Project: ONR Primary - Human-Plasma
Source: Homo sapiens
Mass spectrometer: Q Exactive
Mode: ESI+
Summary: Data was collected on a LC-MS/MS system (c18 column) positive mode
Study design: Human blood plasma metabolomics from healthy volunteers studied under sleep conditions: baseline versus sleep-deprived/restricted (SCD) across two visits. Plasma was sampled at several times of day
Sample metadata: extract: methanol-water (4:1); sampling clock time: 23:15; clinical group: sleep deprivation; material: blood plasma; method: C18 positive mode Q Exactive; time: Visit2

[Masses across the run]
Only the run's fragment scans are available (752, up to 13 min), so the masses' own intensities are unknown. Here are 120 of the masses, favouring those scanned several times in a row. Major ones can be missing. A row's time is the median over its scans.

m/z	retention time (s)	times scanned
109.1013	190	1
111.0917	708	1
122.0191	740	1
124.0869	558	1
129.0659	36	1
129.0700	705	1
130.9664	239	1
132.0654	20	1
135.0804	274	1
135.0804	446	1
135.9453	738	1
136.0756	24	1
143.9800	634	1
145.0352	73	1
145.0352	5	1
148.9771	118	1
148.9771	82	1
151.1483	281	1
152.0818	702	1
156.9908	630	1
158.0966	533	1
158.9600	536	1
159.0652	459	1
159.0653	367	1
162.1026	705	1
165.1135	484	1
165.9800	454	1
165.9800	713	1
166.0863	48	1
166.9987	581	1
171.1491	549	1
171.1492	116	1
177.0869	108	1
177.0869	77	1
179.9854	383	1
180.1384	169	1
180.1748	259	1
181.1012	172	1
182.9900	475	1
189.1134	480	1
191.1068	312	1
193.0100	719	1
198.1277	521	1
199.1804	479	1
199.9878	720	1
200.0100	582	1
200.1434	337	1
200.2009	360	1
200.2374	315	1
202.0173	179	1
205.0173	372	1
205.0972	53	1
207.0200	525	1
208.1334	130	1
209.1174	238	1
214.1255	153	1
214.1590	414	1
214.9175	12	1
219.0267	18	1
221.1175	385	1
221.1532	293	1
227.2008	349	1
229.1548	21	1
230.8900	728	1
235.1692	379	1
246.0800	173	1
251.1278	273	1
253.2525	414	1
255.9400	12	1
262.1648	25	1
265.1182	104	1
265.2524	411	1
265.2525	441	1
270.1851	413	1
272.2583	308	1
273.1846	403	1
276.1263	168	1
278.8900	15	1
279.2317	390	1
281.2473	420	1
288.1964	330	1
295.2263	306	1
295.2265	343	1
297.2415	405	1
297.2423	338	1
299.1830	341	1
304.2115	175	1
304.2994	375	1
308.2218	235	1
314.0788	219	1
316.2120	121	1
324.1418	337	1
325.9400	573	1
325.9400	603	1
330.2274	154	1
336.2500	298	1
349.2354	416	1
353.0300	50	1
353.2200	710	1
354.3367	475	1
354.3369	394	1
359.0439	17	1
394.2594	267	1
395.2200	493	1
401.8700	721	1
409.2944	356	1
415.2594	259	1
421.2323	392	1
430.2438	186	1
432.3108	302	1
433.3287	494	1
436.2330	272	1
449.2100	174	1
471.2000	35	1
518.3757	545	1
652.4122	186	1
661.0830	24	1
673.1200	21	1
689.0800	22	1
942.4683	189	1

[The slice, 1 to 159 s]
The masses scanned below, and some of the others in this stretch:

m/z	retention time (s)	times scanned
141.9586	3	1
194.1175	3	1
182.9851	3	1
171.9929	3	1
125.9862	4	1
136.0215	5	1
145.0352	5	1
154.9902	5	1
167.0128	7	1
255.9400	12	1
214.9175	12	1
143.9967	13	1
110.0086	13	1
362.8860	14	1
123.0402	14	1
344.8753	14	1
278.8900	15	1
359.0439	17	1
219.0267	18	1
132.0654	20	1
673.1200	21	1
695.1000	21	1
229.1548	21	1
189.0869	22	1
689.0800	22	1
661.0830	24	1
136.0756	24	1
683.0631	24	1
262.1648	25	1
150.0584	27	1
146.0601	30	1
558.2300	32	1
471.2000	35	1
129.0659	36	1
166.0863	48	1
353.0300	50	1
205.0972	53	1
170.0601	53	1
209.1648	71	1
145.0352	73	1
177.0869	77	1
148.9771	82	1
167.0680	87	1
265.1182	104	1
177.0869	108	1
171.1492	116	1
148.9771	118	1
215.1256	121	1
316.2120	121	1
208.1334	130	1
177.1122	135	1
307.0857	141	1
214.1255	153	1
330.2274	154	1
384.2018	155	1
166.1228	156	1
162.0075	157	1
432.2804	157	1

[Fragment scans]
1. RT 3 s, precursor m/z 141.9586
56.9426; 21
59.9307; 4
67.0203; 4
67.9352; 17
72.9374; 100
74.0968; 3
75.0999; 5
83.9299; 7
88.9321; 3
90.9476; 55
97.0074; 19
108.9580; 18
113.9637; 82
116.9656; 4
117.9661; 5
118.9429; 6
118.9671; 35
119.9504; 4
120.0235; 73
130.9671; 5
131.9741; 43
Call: Reads as inorganic or metal-containing ion. (p = 0.80)

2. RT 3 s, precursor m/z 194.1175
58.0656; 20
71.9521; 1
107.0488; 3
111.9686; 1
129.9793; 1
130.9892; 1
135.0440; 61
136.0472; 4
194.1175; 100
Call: [M]+ of C11H16NO2; a weak lead is (4-carboxyphenyl)methyl-trimethylazanium, C[N+](C)(C)Cc1ccc(C(=O)O)cc1 or something close to it. (p = 0.52).
Peak assignments: 194.1175 C11H16NO2+ precursor; 135.0440 C8H7O2+; 107.0488 C7H7O+; 58.0656 C3H8N+
Structure candidates for C11H16NO2 [M]+, most likely first: (4-carboxyphenyl)methyl-trimethylazanium, C[N+](C)(C)Cc1ccc(C(=O)O)cc1: 35%; (3-carboxyphenyl)methyl-trimethylazanium, C[N+](C)(C)Cc1cccc(C(=O)O)c1: 6%; not listed: 59%

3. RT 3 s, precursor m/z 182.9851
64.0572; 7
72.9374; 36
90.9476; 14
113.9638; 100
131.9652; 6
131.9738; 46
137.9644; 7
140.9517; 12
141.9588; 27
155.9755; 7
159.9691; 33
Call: Reads as inorganic or metal-containing ion. (p = 0.80)

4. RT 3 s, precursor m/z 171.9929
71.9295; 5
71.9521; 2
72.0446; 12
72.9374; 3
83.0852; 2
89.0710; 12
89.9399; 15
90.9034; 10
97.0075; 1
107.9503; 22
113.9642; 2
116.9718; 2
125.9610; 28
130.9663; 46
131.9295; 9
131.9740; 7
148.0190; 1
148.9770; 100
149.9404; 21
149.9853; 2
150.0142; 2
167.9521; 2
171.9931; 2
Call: Reads as inorganic or metal-containing ion. (p = 0.80)

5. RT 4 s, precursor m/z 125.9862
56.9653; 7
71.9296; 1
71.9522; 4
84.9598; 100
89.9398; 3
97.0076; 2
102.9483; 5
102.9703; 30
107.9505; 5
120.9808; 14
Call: Likely calcium adduct ion: CaC3H4NO2+. (p = 0.65)

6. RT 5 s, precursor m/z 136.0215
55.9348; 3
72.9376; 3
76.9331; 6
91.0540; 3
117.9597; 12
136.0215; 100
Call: Reads as inorganic or metal-containing ion. (p = 0.80)

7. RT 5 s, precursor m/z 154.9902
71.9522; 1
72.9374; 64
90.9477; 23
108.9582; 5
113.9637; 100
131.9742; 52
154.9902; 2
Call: Reads as inorganic or metal-containing ion. (p = 0.80)

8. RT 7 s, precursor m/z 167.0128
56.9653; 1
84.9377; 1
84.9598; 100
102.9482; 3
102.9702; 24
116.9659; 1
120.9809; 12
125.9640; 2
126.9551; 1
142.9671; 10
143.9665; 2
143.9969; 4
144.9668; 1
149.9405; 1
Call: Reads as inorganic or metal-containing ion. (p = 0.80)

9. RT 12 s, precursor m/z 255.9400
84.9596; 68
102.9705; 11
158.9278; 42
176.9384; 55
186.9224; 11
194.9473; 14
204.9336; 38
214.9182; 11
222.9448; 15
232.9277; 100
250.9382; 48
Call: Reads as inorganic or metal-containing ion. (p = 0.80)

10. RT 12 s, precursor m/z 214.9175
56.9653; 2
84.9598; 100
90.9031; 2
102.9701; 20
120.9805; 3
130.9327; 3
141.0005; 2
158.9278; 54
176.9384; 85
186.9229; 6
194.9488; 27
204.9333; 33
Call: Reads as inorganic or metal-containing ion. (p = 0.80)

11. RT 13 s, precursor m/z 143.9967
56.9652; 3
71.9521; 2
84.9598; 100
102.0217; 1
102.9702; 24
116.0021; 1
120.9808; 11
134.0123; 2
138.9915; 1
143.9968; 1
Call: Likely calcium adduct ion: CaC4H5N2Na+. (p = 0.80)

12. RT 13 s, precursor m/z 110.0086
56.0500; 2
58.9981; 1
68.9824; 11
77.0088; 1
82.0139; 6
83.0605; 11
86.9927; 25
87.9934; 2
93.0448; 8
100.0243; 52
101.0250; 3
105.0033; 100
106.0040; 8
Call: Likely magnesium adduct ion: MgC3H4NO2+. (p = 0.96)

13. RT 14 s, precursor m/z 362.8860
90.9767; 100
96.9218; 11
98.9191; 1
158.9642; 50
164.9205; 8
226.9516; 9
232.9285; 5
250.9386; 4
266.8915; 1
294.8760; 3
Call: Reads as inorganic or metal-containing ion. (p = 0.80)

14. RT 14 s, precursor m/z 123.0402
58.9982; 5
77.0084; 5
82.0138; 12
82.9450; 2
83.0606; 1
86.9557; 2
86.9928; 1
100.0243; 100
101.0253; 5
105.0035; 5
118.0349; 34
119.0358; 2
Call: Likely magnesium adduct ion: MgC4H7N2O+. (p = 0.89)

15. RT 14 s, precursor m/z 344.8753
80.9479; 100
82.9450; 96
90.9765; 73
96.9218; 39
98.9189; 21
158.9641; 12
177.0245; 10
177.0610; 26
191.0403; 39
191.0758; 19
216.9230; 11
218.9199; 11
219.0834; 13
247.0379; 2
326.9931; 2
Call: Reads as inorganic or metal-containing ion. (p = 0.80)

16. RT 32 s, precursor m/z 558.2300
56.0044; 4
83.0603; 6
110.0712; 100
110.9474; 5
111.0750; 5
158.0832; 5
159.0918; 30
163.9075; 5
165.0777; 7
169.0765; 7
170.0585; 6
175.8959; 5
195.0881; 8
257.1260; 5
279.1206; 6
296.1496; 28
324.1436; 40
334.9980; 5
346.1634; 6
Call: Ion C25H32N7O8+, likely [M+H]+ of C25H31N7O8; structure open. (p = 0.90). Class: Polypeptides.
Peak assignments: 324.1436 C16H22NO6+; 279.1206 C11H15N6O3+; 195.0881 C8H11N4O2+; 169.0765 C11H9N2+; 165.0777 C7H9N4O+; 159.0918 C10H11N2+; 110.0712 C5H8N3+; 83.0603 C4H7N2+

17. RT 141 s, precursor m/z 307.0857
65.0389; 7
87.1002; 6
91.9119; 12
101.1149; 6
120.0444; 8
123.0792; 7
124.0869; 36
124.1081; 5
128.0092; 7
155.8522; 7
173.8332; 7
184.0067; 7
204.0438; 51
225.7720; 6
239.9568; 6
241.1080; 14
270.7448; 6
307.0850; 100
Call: Ion C13H15N4O3S+, likely [M+H]+ of C13H14N4O3S; structure open. (p = 0.91). Class: Benzene and substituted derivatives.
Peak assignments: 307.0850 C13H15N4O3S+ precursor; 241.1080 C13H13N4O+; 204.0438 C6H10N3O3S+; 184.0067 C7H6NO3S+; 128.0092 C3H2N3O3+; 124.0869 C6H10N3+; 123.0792 C6H9N3+•; 120.0444 C7H6NO+; 65.0389 C5H5+
Structure candidates for C13H14N4O3S [M+H]+, most likely first: Cc1cc(C)nc(NS(=O)(=O)c2ccc(NC=O)cc2)n1: 45%; formylsulfamethin, Cc1cc(NS(=O)(=O)c2ccc(NC=O)cc2)nc(C)n1: 11%; C=Nc1ccc(S(=O)(=O)Nc2nc(C)cc(C)n2)cc1O (in silico): 3%; not listed: 41%

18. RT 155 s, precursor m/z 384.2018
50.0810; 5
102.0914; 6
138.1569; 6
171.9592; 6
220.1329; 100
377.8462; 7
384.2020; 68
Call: Best ion formula, uncertain: C19H30NO7+. A better scan would help confirm this. (p = 0.86).
Peak assignments: 384.2020 C19H30NO7+ precursor; 220.1329 C13H18NO2+; 102.0914 C5H12NO+

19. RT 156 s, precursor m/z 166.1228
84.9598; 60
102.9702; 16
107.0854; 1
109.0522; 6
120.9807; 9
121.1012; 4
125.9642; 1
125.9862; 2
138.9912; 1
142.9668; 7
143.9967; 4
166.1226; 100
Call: Best ion formula, uncertain: C10H16NO+.

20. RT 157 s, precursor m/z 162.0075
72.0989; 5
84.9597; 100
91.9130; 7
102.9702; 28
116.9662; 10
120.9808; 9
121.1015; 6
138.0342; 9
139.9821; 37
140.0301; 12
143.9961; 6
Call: Reads as inorganic or metal-containing ion. (p = 0.80)

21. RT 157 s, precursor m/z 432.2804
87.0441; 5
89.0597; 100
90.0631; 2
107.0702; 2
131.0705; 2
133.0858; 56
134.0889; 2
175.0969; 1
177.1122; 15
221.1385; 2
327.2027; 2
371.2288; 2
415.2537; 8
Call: [M+NH4]+ of C18H38O10, probably Nonaethylene glycol, OCCOCCOCCOCCOCCOCCOCCOCCOCCO. (p = 0.88). Class: Organooxygen compounds.
Peak assignments: 415.2537 C18H39O10+; 177.1122 C8H17O4+ (piece *CCOCCOCCOCCO); 133.0858 C6H13O3+ (piece *CCOCCOCCO); 89.0597 C4H9O2+ (piece *CCOCCO); 87.0441 C4H7O2+
Structure candidates for C18H38O10 [M+NH4]+, most likely first: Nonaethylene glycol, OCCOCCOCCOCCOCCOCCOCCOCCOCCO: 88%; not listed: 12%

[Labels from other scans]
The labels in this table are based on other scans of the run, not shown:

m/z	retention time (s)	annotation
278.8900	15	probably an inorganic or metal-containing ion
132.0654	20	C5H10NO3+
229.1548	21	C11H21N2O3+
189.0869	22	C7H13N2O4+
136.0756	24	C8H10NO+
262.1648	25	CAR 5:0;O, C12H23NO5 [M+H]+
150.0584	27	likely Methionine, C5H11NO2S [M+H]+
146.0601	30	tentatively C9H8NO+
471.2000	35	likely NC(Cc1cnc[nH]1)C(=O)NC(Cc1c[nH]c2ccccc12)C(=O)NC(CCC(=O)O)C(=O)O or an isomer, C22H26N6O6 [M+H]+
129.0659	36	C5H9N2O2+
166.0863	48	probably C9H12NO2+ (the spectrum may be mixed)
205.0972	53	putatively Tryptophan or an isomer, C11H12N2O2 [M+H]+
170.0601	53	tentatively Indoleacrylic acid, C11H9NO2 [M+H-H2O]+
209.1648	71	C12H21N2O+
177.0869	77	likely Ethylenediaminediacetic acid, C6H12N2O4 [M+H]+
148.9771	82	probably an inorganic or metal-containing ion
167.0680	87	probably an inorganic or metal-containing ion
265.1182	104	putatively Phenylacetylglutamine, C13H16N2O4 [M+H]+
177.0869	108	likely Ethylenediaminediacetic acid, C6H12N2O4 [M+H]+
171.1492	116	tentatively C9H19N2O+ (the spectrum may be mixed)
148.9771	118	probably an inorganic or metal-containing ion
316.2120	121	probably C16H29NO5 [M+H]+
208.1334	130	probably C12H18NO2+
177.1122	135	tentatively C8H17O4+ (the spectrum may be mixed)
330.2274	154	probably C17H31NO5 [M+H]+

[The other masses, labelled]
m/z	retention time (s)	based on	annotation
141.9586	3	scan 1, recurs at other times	probably an inorganic or metal-containing ion (perhaps background, or a peak's tail)
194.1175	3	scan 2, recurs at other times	tentatively (4-carboxyphenyl)methyl-trimethylazanium or an isomer, C11H16NO2 [M]+, usually a lab contaminant (perhaps background, or a peak's tail)
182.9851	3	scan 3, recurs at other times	probably an inorganic or metal-containing ion (perhaps background, or a peak's tail)
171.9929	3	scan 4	probably an inorganic or metal-containing ion
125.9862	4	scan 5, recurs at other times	probably a calcium adduct ion (perhaps background, or a peak's tail)
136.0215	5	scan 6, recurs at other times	probably an inorganic or metal-containing ion (perhaps background, or a peak's tail)
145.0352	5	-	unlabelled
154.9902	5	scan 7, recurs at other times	probably an inorganic or metal-containing ion (perhaps background, or a peak's tail)
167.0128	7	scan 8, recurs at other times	probably an inorganic or metal-containing ion (perhaps background, or a peak's tail)
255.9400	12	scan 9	probably an inorganic or metal-containing ion
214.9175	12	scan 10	probably an inorganic or metal-containing ion
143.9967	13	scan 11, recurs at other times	probably a calcium adduct ion (perhaps background, or a peak's tail)
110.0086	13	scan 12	probably a magnesium adduct ion
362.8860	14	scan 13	probably an inorganic or metal-containing ion
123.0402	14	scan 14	probably a magnesium adduct ion
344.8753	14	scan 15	probably an inorganic or metal-containing ion
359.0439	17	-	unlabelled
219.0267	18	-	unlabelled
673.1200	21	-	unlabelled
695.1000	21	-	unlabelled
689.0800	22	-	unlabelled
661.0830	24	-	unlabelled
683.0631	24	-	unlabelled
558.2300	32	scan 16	probably C25H31N7O8 [M+H]+
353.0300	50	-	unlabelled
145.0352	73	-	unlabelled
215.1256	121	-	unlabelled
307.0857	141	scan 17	probably C13H14N4O3S [M+H]+
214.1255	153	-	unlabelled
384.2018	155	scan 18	tentatively C19H30NO7+
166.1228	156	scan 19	tentatively C10H16NO+
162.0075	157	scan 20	probably an inorganic or metal-containing ion
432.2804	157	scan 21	likely Nonaethylene glycol, C18H38O10 [M+NH4]+, usually a lab contaminant